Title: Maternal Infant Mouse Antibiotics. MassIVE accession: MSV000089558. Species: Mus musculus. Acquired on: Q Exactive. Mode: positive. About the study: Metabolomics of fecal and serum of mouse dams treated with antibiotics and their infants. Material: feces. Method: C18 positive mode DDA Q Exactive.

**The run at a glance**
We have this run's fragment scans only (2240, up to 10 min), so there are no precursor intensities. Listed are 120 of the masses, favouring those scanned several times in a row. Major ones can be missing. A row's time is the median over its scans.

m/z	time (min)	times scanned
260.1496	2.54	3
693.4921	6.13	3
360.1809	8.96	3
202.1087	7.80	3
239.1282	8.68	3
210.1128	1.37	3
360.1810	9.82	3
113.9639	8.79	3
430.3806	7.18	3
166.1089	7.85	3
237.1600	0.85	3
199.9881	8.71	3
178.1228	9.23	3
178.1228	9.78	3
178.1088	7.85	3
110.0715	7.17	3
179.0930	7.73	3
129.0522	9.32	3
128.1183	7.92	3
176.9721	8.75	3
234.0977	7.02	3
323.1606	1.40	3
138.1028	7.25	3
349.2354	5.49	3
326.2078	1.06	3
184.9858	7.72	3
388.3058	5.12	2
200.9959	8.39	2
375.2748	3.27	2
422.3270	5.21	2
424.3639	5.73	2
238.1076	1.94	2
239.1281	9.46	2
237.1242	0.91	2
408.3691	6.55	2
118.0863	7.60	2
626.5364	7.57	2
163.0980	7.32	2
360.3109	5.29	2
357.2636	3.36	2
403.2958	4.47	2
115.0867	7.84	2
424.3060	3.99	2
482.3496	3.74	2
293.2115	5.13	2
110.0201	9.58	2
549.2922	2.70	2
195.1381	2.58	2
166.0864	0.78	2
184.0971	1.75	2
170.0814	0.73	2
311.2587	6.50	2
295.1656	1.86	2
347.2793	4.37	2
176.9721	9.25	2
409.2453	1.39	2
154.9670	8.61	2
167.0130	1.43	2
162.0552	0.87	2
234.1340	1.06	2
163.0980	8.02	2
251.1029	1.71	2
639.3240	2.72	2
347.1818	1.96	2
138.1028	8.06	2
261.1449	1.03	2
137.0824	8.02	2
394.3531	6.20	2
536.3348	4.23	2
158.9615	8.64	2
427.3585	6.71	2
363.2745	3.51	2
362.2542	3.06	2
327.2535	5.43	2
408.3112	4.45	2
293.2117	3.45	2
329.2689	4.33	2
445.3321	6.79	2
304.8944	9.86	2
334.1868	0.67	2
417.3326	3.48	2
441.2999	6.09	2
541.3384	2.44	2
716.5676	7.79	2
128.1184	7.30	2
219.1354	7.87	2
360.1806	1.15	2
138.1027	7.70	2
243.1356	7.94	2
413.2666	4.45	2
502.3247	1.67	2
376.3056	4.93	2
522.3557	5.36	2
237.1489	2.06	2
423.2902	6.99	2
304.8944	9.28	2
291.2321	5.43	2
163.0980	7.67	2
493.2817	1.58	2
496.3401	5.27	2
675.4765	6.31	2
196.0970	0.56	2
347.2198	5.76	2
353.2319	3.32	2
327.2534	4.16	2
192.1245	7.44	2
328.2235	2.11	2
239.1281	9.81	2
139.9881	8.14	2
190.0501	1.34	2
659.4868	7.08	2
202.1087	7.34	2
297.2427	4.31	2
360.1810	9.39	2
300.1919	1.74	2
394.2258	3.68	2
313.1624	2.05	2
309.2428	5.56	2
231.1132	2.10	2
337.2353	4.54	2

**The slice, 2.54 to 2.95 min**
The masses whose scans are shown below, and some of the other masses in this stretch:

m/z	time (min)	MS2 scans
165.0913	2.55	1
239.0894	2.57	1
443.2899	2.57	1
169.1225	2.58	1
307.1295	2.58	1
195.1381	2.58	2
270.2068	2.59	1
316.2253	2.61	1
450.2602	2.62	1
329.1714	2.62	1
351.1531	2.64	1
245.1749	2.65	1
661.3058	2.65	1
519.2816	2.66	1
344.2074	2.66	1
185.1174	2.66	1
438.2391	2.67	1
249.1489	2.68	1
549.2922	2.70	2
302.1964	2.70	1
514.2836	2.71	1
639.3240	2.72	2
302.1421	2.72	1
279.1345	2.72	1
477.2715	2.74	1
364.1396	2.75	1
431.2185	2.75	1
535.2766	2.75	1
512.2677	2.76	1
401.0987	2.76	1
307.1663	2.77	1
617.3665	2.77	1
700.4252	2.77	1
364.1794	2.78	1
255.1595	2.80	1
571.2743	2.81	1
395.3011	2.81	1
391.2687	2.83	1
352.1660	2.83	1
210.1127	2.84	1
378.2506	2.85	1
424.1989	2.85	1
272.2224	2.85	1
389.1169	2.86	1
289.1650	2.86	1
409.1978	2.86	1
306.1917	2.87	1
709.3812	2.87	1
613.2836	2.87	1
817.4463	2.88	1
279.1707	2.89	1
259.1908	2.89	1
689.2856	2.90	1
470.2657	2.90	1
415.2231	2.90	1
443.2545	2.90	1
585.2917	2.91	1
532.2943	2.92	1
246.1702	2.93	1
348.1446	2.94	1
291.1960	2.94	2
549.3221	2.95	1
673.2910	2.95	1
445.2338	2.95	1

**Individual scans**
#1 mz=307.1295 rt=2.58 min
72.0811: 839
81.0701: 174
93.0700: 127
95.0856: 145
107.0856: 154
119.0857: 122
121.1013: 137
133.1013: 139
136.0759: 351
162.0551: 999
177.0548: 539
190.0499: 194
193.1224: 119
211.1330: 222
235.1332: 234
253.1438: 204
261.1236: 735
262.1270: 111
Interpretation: Ion formula probably C15H19N2O5+.
Fragment ions:
- 72.0811 C4H10N+
- 81.0701 C6H9+
- 93.0700 C7H9+
- 95.0856 C7H11+
- 107.0856 C8H11+
- 119.0857 C9H11+
- 136.0759 C8H10NO+
- 162.0551 C9H8NO2+
- 177.0548 C10H9O3+
- 190.0499 C10H8NO3+
- 193.1224 C12H17O2+
- 211.1330 C12H19O3+ (C3N2O2 lost)
- 235.1332 C14H19O3+ (CN2O2 lost)
- 261.1236 C14H17N2O3+ (CH2O2 lost)

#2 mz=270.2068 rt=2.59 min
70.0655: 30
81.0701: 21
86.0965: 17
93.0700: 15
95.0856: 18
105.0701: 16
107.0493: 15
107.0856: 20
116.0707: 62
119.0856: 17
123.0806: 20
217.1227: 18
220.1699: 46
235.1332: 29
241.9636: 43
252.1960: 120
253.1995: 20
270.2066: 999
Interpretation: Ion formula C15H28NO3+; adduct and structure open.
Fragment ions:
- 81.0701 C6H9+
- 93.0700 C7H9+
- 95.0856 C7H11+
- 105.0701 C8H9+
- 107.0493 C7H7O+
- 107.0856 C8H11+
- 119.0856 C9H11+
- 123.0806 C8H11O+
- 220.1699 C14H22NO+
- 252.1960 C15H26NO2+ (H2O lost)
- 270.2066 C15H28NO3+ (precursor)

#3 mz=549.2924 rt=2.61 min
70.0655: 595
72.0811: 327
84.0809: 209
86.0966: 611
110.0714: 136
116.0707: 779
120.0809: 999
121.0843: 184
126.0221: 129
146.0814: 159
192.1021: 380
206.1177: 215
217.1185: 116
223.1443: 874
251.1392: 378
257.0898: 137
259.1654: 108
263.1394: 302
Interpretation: Ion formula probably C27H41N4O8+.
Fragment ions:
- 70.0655 C4H8N+
- 72.0811 C4H10N+
- 84.0809 C5H10N+
- 86.0966 C5H12N+
- 110.0714 C5H8N3+
- 116.0707 C5H10NO2+
- 120.0809 C8H10N+
- 146.0814 C6H12NO3+
- 192.1021 C11H14NO2+
- 206.1177 C12H16NO2+
- 217.1185 C9H17N2O4+
- 223.1443 C12H19N2O2+
- 251.1392 C13H19N2O3+
- 257.0898 C11H15NO6+•
- 259.1654 C12H23N2O4+
- 263.1394 C14H19N2O3+

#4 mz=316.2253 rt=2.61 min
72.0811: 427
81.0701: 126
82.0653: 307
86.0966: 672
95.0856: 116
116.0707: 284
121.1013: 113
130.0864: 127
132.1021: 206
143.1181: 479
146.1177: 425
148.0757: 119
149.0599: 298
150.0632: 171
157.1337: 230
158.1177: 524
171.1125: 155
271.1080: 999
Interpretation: Fragments with one fitting formula: 158.1177 C8H16NO2+, 146.1177 C7H16NO2+, 132.1021 C6H14NO2+, 130.0864 C6H12NO2+, 116.0707 C5H10NO2+, 95.0856 C7H11+, 86.0966 C5H12N+, 82.0653 C5H8N+, 81.0701 C6H9+, 72.0811 C4H10N+.

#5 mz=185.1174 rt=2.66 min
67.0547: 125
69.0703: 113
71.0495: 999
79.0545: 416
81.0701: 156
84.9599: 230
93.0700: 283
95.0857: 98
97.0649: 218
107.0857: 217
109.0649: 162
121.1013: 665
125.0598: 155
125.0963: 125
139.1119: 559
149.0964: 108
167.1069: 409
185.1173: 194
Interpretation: Ion formula C10H17O3+; adduct and structure open.
Fragment ions:
- 67.0547 C5H7+
- 69.0703 C5H9+
- 71.0495 C4H7O+
- 79.0545 C6H7+
- 81.0701 C6H9+
- 93.0700 C7H9+ (C3H8O3 lost)
- 95.0857 C7H11+ (C3H6O3 lost)
- 97.0649 C6H9O+ (C4H8O2 lost)
- 107.0857 C8H11+ (C2H6O3 lost)
- 109.0649 C7H9O+ (C3H8O2 lost)
- 125.0598 C7H9O2+ (C3H8O lost)
- 125.0963 C8H13O+ (C2H4O2 lost)
- 139.1119 C9H15O+ (CH2O2 lost)
- 149.0964 C10H13O+ (2 H2O lost)
- 167.1069 C10H15O2+ (H2O lost)
- 185.1173 C10H17O3+ (precursor)

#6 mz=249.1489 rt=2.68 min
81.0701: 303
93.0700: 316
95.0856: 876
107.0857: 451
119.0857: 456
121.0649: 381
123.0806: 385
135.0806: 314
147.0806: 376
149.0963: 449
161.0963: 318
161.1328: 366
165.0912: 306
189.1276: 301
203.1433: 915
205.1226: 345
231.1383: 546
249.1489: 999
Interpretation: Ion formula C15H21O3+; adduct and structure open.
Fragment ions:
- 81.0701 C6H9+
- 93.0700 C7H9+
- 95.0856 C7H11+
- 107.0857 C8H11+
- 119.0857 C9H11+
- 121.0649 C8H9O+
- 123.0806 C8H11O+
- 135.0806 C9H11O+
- 147.0806 C10H11O+
- 149.0963 C10H13O+
- 161.0963 C11H13O+ (C4H8O2 lost)
- 161.1328 C12H17+ (C3H4O3 lost)
- 165.0912 C10H13O2+ (C5H8O lost)
- 189.1276 C13H17O+ (C2H4O2 lost)
- 203.1433 C14H19O+ (CH2O2 lost)
- 205.1226 C13H17O2+ (C2H4O lost)
- 231.1383 C15H19O2+ (H2O lost)
- 249.1489 C15H21O3+ (precursor)

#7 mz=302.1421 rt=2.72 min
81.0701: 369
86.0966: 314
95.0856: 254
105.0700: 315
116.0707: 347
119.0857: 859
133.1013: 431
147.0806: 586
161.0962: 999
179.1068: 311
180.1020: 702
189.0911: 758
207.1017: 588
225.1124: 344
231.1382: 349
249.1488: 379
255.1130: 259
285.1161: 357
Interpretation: Ion formula C14H24NO4S+; adduct and structure open.
Fragment ions:
- 81.0701 C6H9+
- 95.0856 C7H11+
- 105.0700 C8H9+
- 119.0857 C9H11+
- 147.0806 C10H11O+
- 161.0962 C11H13O+
- 179.1068 C11H15O2+
- 180.1020 C10H14NO2+
- 189.0911 C12H13O2+
- 207.1017 C12H15O3+
- 225.1124 C12H17O4+ (C2H7NS lost)
- 285.1161 C14H21O4S+ (NH3 lost)

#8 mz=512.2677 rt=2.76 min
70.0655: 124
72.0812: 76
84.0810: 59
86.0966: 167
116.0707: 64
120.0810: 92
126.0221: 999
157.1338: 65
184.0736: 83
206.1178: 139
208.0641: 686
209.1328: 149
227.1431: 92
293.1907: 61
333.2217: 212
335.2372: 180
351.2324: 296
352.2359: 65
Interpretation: Ion formula C26H42NO7S+; adduct and structure open. Class: Steroids and steroid derivatives.
Fragment ions:
- 70.0655 C4H8N+
- 72.0812 C4H10N+
- 84.0810 C5H10N+
- 86.0966 C5H12N+
- 116.0707 C5H10NO2+
- 120.0810 C8H10N+
- 126.0221 C2H8NO3S+
- 206.1178 C12H16NO2+
- 208.0641 C7H14NO4S+
- 209.1328 C16H17+
- 227.1431 C16H19O+
- 333.2217 C24H29O+
- 335.2372 C24H31O+
- 351.2324 C24H31O2+

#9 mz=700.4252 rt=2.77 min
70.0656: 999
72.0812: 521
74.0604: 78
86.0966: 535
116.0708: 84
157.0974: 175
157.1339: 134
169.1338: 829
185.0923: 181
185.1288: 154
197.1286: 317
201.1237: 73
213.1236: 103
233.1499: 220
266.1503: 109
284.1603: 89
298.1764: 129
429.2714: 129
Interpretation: Ion C32H58N7O10+, likely [M+H]+ of C32H57N7O10; structure open.
Fragment ions:
- 70.0656 C4H8N+
- 72.0812 C4H10N+
- 74.0604 C3H8NO+
- 86.0966 C5H12N+
- 116.0708 C5H10NO2+
- 157.0974 C7H13N2O2+
- 157.1339 C8H17N2O+
- 169.1338 C9H17N2O+
- 185.0923 C8H13N2O3+
- 185.1288 C9H17N2O2+
- 197.1286 C10H17N2O2+
- 201.1237 C9H17N2O3+
- 213.1236 C10H17N2O3+
- 233.1499 C10H21N2O4+
- 266.1503 C13H20N3O3+
- 284.1603 C13H22N3O4+
- 298.1764 C14H24N3O4+

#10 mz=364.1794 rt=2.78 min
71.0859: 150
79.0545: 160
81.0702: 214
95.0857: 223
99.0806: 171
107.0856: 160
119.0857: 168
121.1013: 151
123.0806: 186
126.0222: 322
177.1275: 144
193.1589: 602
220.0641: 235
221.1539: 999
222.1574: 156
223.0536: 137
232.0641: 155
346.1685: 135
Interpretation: Ion C16H30NO6S+, likely [M+H]+ of C16H29NO6S; structure open. Class: Fatty Acyls.
Possible structures for C16H29NO6S [M+H]+ (probability):
- CCCCCC(=O)CCC(=O)CCCCC(=O)NCCS(=O)(=O)O (in silico): 0.15
- CCCCCC(=O)CCCC(=O)CCCC(=O)NCCS(=O)(=O)O (in silico): 0.03
- none of these: 0.82
Fragment ions:
- 71.0859 C5H11+
- 79.0545 C6H7+
- 81.0702 C6H9+
- 95.0857 C7H11+
- 99.0806 C6H11O+
- 107.0856 C8H11+
- 119.0857 C9H11+
- 123.0806 C8H11O+
- 126.0222 C2H8NO3S+
- 177.1275 C12H17O+
- 193.1589 C13H21O+
- 220.0641 C8H14NO4S+
- 221.1539 C14H21O2+
- 232.0641 C9H14NO4S+
- 346.1685 C16H28NO5S+ (H2O lost)

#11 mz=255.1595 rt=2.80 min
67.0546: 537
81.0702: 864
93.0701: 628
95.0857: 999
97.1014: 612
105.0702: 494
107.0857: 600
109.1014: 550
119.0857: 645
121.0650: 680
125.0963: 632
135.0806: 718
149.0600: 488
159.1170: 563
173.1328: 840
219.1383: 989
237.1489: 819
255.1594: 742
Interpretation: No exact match. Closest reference: FA 18:2;O3 ([M+H-H2O]+ 311.2217), shifted by -56.0626 (-C4H8). That gives C14H23O4+. Treat the relationship as a lead only.
Fragment ions:
- 67.0546 C5H7+
- 81.0702 C6H9+
- 93.0701 C7H9+
- 95.0857 C7H11+
- 97.1014 C7H13+
- 105.0702 C8H9+
- 107.0857 C8H11+
- 109.1014 C8H13+
- 119.0857 C9H11+
- 121.0650 C8H9O+
- 125.0963 C8H13O+
- 135.0806 C9H11O+
- 159.1170 C12H15+
- 173.1328 C13H17+
- 219.1383 C14H19O2+ (2 H2O lost)
- 237.1489 C14H21O3+ (H2O lost)
- 255.1594 C14H23O4+ (precursor)

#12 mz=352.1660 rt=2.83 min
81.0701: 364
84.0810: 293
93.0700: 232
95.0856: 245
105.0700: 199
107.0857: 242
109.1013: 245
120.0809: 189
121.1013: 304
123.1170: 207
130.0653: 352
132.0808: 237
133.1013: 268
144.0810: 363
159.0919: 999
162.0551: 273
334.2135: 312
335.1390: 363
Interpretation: Tentatively Trp-Phe, NC(Cc1c[nH]c2ccccc12)C(=O)NC(Cc1ccccc1)C(=O)O or a related isomer (C20H21N3O3, [M+H]+).
Possible structures for C20H21N3O3 [M+H]+ (probability):
- Trp-Phe, NC(Cc1c[nH]c2ccccc12)C(=O)NC(Cc1ccccc1)C(=O)O: 0.15
- H-phe-trp-oh, NC(Cc1ccccc1)C(=O)NC(Cc1c[nH]c2ccccc12)C(=O)O: 0.04
- none of these: 0.81
Fragment ions:
- 81.0701 C6H9+
- 84.0810 C5H10N+
- 93.0700 C7H9+
- 95.0856 C7H11+
- 105.0700 C8H9+
- 107.0857 C8H11+
- 109.1013 C8H13+
- 120.0809 C8H10N+
- 123.1170 C9H15+
- 130.0653 C9H8N+
- 132.0808 C9H10N+
- 144.0810 C10H10N+
- 159.0919 C10H11N2+
- 162.0551 C9H8NO2+
- 335.1390 C20H19N2O3+ (NH3 lost)

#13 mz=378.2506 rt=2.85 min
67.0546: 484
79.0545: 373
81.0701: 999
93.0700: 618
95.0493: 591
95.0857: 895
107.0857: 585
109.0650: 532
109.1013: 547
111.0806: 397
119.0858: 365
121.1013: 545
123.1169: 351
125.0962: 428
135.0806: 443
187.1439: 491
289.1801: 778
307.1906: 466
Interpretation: Ion formula C18H36NO7+; adduct and structure open.
Fragment ions:
- 67.0546 C5H7+
- 79.0545 C6H7+
- 81.0701 C6H9+
- 93.0700 C7H9+
- 95.0493 C6H7O+
- 95.0857 C7H11+
- 107.0857 C8H11+
- 109.0650 C7H9O+
- 109.1013 C8H13+
- 111.0806 C7H11O+
- 119.0858 C9H11+
- 123.1169 C9H15+
- 125.0962 C8H13O+
- 135.0806 C9H11O+
- 289.1801 C18H25O3+
- 307.1906 C18H27O4+

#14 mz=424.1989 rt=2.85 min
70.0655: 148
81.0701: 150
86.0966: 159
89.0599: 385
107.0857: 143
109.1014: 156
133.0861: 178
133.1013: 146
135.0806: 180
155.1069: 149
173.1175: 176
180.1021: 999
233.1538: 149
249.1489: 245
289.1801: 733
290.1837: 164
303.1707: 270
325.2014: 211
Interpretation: Fragments with one fitting formula: 173.1175 C9H17O3+, 155.1069 C9H15O2+, 135.0806 C9H11O+, 109.1014 C8H13+, 107.0857 C8H11+, 89.0599 C4H9O2+, 86.0966 C5H12N+, 81.0701 C6H9+, 70.0655 C4H8N+. Ranked ion formulas (unconfirmed): C20H31N3O5P+, score 0.38.

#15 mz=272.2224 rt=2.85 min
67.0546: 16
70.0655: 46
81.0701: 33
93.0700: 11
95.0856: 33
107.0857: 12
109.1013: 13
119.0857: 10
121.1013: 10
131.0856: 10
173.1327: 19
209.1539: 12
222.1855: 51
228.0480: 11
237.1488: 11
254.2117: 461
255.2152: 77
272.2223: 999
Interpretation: [M+H]+ of C15H29NO3; best candidate, uncertain: COC(=O)CCCCCCCC1CCC(O)C(C)N1.
Possible structures for C15H29NO3 [M+H]+ (probability):
- COC(=O)CCCCCCCC1CCC(O)C(C)N1: 0.50
- none of these: 0.50
Fragment ions:
- 70.0655 C4H8N+
- 81.0701 C6H9+
- 95.0856 C7H11+
- 173.1327 C13H17+
- 222.1855 C14H24NO+
- 254.2117 C15H28NO2+ (H2O lost)
- 272.2223 C15H30NO3+ (precursor)

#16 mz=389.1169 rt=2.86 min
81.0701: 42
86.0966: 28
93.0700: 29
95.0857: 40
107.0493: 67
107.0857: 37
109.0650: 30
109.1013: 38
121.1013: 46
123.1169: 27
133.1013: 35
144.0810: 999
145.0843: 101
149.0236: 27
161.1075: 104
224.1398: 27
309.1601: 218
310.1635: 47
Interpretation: Ion C19H21N2O5S+, likely [M+H]+ of C19H20N2O5S; structure open.
Possible structures for C19H20N2O5S [M+H]+ (probability):
- O=C(CCc1ccc(OS(=O)(=O)O)cc1)NCCc1c[nH]c2ccccc12 (in silico): 0.22
- none of these: 0.78
Fragment ions:
- 81.0701 C6H9+
- 95.0857 C7H11+
- 107.0493 C7H7O+
- 144.0810 C10H10N+
- 161.1075 C10H13N2+
- 309.1601 C19H21N2O2+ (SO3 lost)

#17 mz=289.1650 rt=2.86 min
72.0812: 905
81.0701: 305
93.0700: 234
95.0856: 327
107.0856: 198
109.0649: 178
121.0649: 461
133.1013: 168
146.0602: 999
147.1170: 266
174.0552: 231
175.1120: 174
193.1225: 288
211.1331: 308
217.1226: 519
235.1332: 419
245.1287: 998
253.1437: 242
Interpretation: Ion C14H25O6+, likely [M+H]+ of C14H24O6; structure open. A better scan would help confirm this.
Possible structures for C14H24O6 [M+H]+ (probability):
- 3,10-dihydroxy-4,9-dimethyldodec-6-enedioic acid, CC(CC=CCC(C)C(O)CC(=O)O)C(O)CC(=O)O: 0.27
- none of these: 0.73
Fragment ions:
- 81.0701 C6H9+
- 93.0700 C7H9+
- 95.0856 C7H11+
- 107.0856 C8H11+
- 109.0649 C7H9O+
- 121.0649 C8H9O+
- 147.1170 C11H15+
- 175.1120 C12H15O+
- 193.1225 C12H17O2+
- 211.1331 C12H19O3+ (C2H6O3 lost)
- 217.1226 C14H17O2+
- 235.1332 C14H19O3+ (3 H2O lost)
- 253.1437 C14H21O4+ (2 H2O lost)

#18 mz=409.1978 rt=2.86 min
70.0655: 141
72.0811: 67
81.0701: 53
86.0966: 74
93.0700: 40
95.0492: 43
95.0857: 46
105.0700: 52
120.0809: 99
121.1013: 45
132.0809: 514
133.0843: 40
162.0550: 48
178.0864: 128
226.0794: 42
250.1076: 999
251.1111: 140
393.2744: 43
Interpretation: Fragments with one fitting formula: 132.0809 C9H10N+, 120.0809 C8H10N+, 105.0700 C8H9+, 86.0966 C5H12N+, 81.0701 C6H9+, 72.0811 C4H10N+, 70.0655 C4H8N+. Ranked ion formulas (unconfirmed): C20H29N2O7+, score 0.20.

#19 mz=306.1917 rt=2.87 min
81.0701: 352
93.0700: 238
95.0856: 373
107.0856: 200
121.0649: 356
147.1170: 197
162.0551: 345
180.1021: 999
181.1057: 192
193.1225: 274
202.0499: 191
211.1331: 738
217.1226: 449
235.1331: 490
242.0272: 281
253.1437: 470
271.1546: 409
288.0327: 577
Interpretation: Elutes with scan 17, and the two masses fit one molecule, C14H24O6, as [M+H]+ there and [M+NH4]+ here. The ion is then C14H28NO6+.
Fragment ions:
- 81.0701 C6H9+
- 93.0700 C7H9+
- 95.0856 C7H11+
- 107.0856 C8H11+
- 121.0649 C8H9O+
- 147.1170 C11H15+
- 162.0551 C9H8NO2+
- 193.1225 C12H17O2+
- 211.1331 C12H19O3+
- 217.1226 C14H17O2+
- 235.1331 C14H19O3+
- 253.1437 C14H21O4+ (2 H2O + NH3 lost)
- 271.1546 C14H23O5+ (H2O + NH3 lost)

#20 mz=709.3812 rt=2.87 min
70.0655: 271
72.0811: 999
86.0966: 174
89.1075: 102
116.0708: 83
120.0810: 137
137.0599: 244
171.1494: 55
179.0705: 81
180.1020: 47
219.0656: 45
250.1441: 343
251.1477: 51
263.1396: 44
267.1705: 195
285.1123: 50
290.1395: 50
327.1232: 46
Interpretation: Fragments with one fitting formula: 171.1494 C9H19N2O+, 137.0599 C8H9O2+, 120.0810 C8H10N+, 116.0708 C5H10NO2+, 89.1075 C4H13N2+, 86.0966 C5H12N+, 72.0811 C4H10N+, 70.0655 C4H8N+. Ranked ion formulas (unconfirmed): C38H53N4O9+, score 0.08.

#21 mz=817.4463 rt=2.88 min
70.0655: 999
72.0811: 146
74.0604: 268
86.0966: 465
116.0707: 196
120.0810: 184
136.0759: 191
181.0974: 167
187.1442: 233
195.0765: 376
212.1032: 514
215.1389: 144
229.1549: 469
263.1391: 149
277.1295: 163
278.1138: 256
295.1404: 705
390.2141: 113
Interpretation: Ion formula probably C39H61N8O11+.
Fragment ions:
- 70.0655 C4H8N+
- 72.0811 C4H10N+
- 74.0604 C3H8NO+
- 86.0966 C5H12N+
- 116.0707 C5H10NO2+
- 120.0810 C8H10N+
- 136.0759 C8H10NO+
- 181.0974 C9H13N2O2+
- 187.1442 C9H19N2O2+
- 195.0765 C9H11N2O3+
- 212.1032 C9H14N3O3+
- 215.1389 C10H19N2O3+
- 229.1549 C11H21N2O3+
- 263.1391 C14H19N2O3+
- 278.1138 C13H16N3O4+
- 295.1404 C13H19N4O4+
- 390.2141 C19H28N5O4+

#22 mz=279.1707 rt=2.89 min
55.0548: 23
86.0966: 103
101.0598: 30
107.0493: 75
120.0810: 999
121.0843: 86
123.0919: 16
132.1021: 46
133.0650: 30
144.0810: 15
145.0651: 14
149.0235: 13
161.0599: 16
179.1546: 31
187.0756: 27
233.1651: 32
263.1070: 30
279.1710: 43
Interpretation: Neutral formula C15H22N2O3 ([M+H]+); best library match H-Phe-Leu-OH, SMILES CC(C)CC(NC(=O)C(N)Cc1ccccc1)C(=O)O. Alternative with the same formula: Phenylalanylisoleucine (CCC(C)C(NC(=O)C(N)Cc1ccccc1)C(=O)O). (Organic acids and derivatives / Carboxylic acids and derivatives).
Fragment ions:
- 86.0966 C5H12N+
- 120.0810 C8H10N+
- 132.1021 C6H14NO2+
- 233.1651 C14H21N2O+ (CH2O2 lost)
- 279.1710 C15H23N2O3+ (precursor)

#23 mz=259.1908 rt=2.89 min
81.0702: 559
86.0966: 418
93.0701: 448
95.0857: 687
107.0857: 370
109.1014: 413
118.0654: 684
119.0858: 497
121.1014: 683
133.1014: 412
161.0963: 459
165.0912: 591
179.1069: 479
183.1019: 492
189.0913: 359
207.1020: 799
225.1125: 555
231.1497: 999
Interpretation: Fragments with one fitting formula: 118.0654 C8H8N+, 109.1014 C8H13+, 95.0857 C7H11+, 86.0966 C5H12N+, 81.0702 C6H9+.

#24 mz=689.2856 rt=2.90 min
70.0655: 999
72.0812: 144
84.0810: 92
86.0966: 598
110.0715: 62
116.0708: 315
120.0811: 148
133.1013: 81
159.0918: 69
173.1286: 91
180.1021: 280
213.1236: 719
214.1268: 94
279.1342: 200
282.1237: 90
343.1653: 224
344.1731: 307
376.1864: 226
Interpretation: Fragments with one fitting formula: 173.1286 C8H17N2O2+, 159.0918 C10H11N2+, 120.0811 C8H10N+, 116.0708 C5H10NO2+, 110.0715 C5H8N3+, 86.0966 C5H12N+, 84.0810 C5H10N+, 72.0812 C4H10N+, 70.0655 C4H8N+.

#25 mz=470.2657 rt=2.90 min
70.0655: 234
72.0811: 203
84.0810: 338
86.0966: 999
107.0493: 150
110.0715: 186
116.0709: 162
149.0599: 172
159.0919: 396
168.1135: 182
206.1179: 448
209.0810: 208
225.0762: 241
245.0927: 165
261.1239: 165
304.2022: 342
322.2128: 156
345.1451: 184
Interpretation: Ion formula probably C26H36N3O5+. Another ion of the same compound would help confirm this.
Fragment ions:
- 70.0655 C4H8N+
- 72.0811 C4H10N+
- 84.0810 C5H10N+
- 86.0966 C5H12N+
- 107.0493 C7H7O+
- 110.0715 C5H8N3+
- 116.0709 C5H10NO2+
- 149.0599 C9H9O2+
- 159.0919 C10H11N2+
- 168.1135 C8H14N3O+
- 206.1179 C12H16NO2+
- 209.0810 C11H13O4+
- 225.0762 C11H13O5+
- 245.0927 C13H13N2O3+
- 261.1239 C14H17N2O3+
- 304.2022 C17H26N3O2+
- 322.2128 C17H28N3O3+
- 345.1451 C18H21N2O5+

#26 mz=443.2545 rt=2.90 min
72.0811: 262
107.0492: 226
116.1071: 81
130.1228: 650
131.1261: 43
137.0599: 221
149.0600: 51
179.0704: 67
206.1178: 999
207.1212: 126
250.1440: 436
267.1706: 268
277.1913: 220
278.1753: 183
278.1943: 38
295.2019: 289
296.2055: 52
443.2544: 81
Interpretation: Ion C25H35N2O5+, likely [M+H]+ of C25H34N2O5; structure open.
Possible structures for C25H34N2O5 [M+H]+ (probability):
- O=C(CCc1ccc(O)cc1)NCCCN(CCCCO)C(=O)CCc1ccc(O)cc1 (in silico): 0.18
- none of these: 0.82
Fragment ions:
- 72.0811 C4H10N+
- 107.0492 C7H7O+
- 116.1071 C6H14NO+
- 130.1228 C7H16NO+
- 137.0599 C8H9O2+
- 149.0600 C9H9O2+
- 179.0704 C10H11O3+
- 206.1178 C12H16NO2+
- 250.1440 C14H20NO3+
- 267.1706 C14H23N2O3+
- 277.1913 C16H25N2O2+
- 278.1753 C16H24NO3+
- 295.2019 C16H27N2O3+
- 443.2544 C25H35N2O5+ (precursor)

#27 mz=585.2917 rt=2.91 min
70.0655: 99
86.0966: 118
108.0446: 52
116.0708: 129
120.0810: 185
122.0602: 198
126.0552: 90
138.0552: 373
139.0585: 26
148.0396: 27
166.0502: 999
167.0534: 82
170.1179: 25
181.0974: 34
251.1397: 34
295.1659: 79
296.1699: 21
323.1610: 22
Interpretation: Ion formula probably C30H41N4O8+. Another ion of the same compound would help confirm this.
Fragment ions:
- 70.0655 C4H8N+
- 86.0966 C5H12N+
- 108.0446 C6H6NO+
- 116.0708 C5H10NO2+
- 120.0810 C8H10N+
- 122.0602 C7H8NO+
- 126.0552 C6H8NO2+
- 138.0552 C7H8NO2+
- 166.0502 C8H8NO3+
- 295.1659 C15H23N2O4+

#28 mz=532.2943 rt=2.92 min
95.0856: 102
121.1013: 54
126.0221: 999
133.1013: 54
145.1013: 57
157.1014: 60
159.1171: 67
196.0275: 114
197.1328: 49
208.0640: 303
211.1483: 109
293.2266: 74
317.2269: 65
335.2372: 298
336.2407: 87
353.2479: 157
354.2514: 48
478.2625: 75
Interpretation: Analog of Taurocholic acid (CC(CCC(=O)NCCS(=O)(=O)O)C1CCC2C3C(O)CC4CC(O)CCC4(C)C3CC(O)C12C); mass difference +15.9949, +O. Formula C26H45NO8S, [M+H]+. The link is tentative.
Fragment ions:
- 95.0856 C7H11+
- 126.0221 C2H8NO3S+
- 145.1013 C11H13+
- 157.1014 C12H13+
- 159.1171 C12H15+
- 197.1328 C15H17+
- 208.0640 C7H14NO4S+
- 211.1483 C16H19+
- 335.2372 C24H31O+
- 353.2479 C24H33O2+
- 478.2625 C26H40NO5S+ (3 H2O lost)

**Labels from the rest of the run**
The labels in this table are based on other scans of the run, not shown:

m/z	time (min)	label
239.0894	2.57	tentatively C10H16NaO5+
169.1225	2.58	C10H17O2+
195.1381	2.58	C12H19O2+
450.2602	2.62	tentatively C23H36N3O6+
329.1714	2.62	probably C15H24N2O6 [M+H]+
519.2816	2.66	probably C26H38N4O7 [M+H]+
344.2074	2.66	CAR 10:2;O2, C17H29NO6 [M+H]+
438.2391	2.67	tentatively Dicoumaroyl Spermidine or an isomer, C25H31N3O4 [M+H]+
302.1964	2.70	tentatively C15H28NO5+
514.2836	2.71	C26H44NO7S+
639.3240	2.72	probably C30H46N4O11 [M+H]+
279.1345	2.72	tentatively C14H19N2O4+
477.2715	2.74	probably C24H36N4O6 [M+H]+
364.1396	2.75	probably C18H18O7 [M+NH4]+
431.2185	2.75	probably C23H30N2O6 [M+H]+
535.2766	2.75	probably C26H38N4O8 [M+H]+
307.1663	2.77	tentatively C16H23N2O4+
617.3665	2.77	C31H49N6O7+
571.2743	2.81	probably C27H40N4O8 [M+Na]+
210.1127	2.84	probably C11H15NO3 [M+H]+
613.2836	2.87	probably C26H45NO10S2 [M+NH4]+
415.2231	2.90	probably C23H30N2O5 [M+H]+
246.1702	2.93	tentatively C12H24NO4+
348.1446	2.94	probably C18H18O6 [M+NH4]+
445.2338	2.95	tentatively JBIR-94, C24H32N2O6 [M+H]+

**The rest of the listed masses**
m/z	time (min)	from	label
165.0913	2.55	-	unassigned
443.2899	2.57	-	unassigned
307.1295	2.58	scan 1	tentatively C15H19N2O5+
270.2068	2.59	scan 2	C15H28NO3+
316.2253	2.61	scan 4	unassigned
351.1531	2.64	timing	probably [M+Na]+ of the molecule that gives 329.1714 (C15H24N2O6)
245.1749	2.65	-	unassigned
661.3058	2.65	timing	probably [M+Na]+ of the molecule that gives 639.3240 (C30H46N4O11)
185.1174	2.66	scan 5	C10H17O3+
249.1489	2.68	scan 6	C15H21O3+
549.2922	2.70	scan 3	tentatively C27H41N4O8+
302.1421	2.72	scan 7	C14H24NO4S+
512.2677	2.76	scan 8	C26H42NO7S+
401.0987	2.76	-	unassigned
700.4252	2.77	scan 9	probably C32H57N7O10 [M+H]+
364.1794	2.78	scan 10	probably C16H29NO6S [M+H]+
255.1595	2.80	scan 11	C14H23O4+
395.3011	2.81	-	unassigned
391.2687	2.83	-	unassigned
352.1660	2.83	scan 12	tentatively Trp-Phe or an isomer, C20H21N3O3 [M+H]+
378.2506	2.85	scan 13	C18H36NO7+
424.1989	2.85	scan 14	unassigned
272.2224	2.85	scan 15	tentatively COC(=O)CCCCCCCC1CCC(O)C(C)N1, C15H29NO3 [M+H]+
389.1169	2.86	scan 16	probably C19H20N2O5S [M+H]+
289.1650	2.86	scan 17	probably C14H24O6 [M+H]+
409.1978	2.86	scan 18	unassigned
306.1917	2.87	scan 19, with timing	probably [M+NH4]+ of the molecule that gives 289.1650 (C14H24O6)
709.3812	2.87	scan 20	unassigned
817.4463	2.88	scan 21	tentatively C39H61N8O11+
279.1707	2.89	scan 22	putatively H-Phe-Leu-OH or an isomer, C15H22N2O3 [M+H]+
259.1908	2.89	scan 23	unassigned
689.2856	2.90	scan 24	unassigned
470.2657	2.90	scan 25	tentatively C26H36N3O5+
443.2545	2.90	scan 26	probably C25H34N2O5 [M+H]+
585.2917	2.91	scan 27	tentatively C30H41N4O8+
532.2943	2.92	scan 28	probably C26H45NO8S [M+H]+
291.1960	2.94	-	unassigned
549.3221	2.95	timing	probably [M+NH4]+ of the molecule that gives 532.2943 (C26H45NO8S)
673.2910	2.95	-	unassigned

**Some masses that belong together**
- At 2.62 min, 2 masses probably come from one molecule, C15H24N2O6: 329.1714 [M+H]+ and 351.1531 [M+Na]+.
- At 2.72 min, 2 masses probably come from one molecule, C30H46N4O11: 639.3240 [M+H]+ and 661.3058 [M+Na]+.
- At 2.86 min, 2 masses probably come from one molecule, C14H24O6: 289.1650 [M+H]+ and 306.1917 [M+NH4]+.
- At 2.92 min, 2 masses probably come from one molecule, C26H45NO8S: 532.2943 [M+H]+ and 549.3221 [M+NH4]+.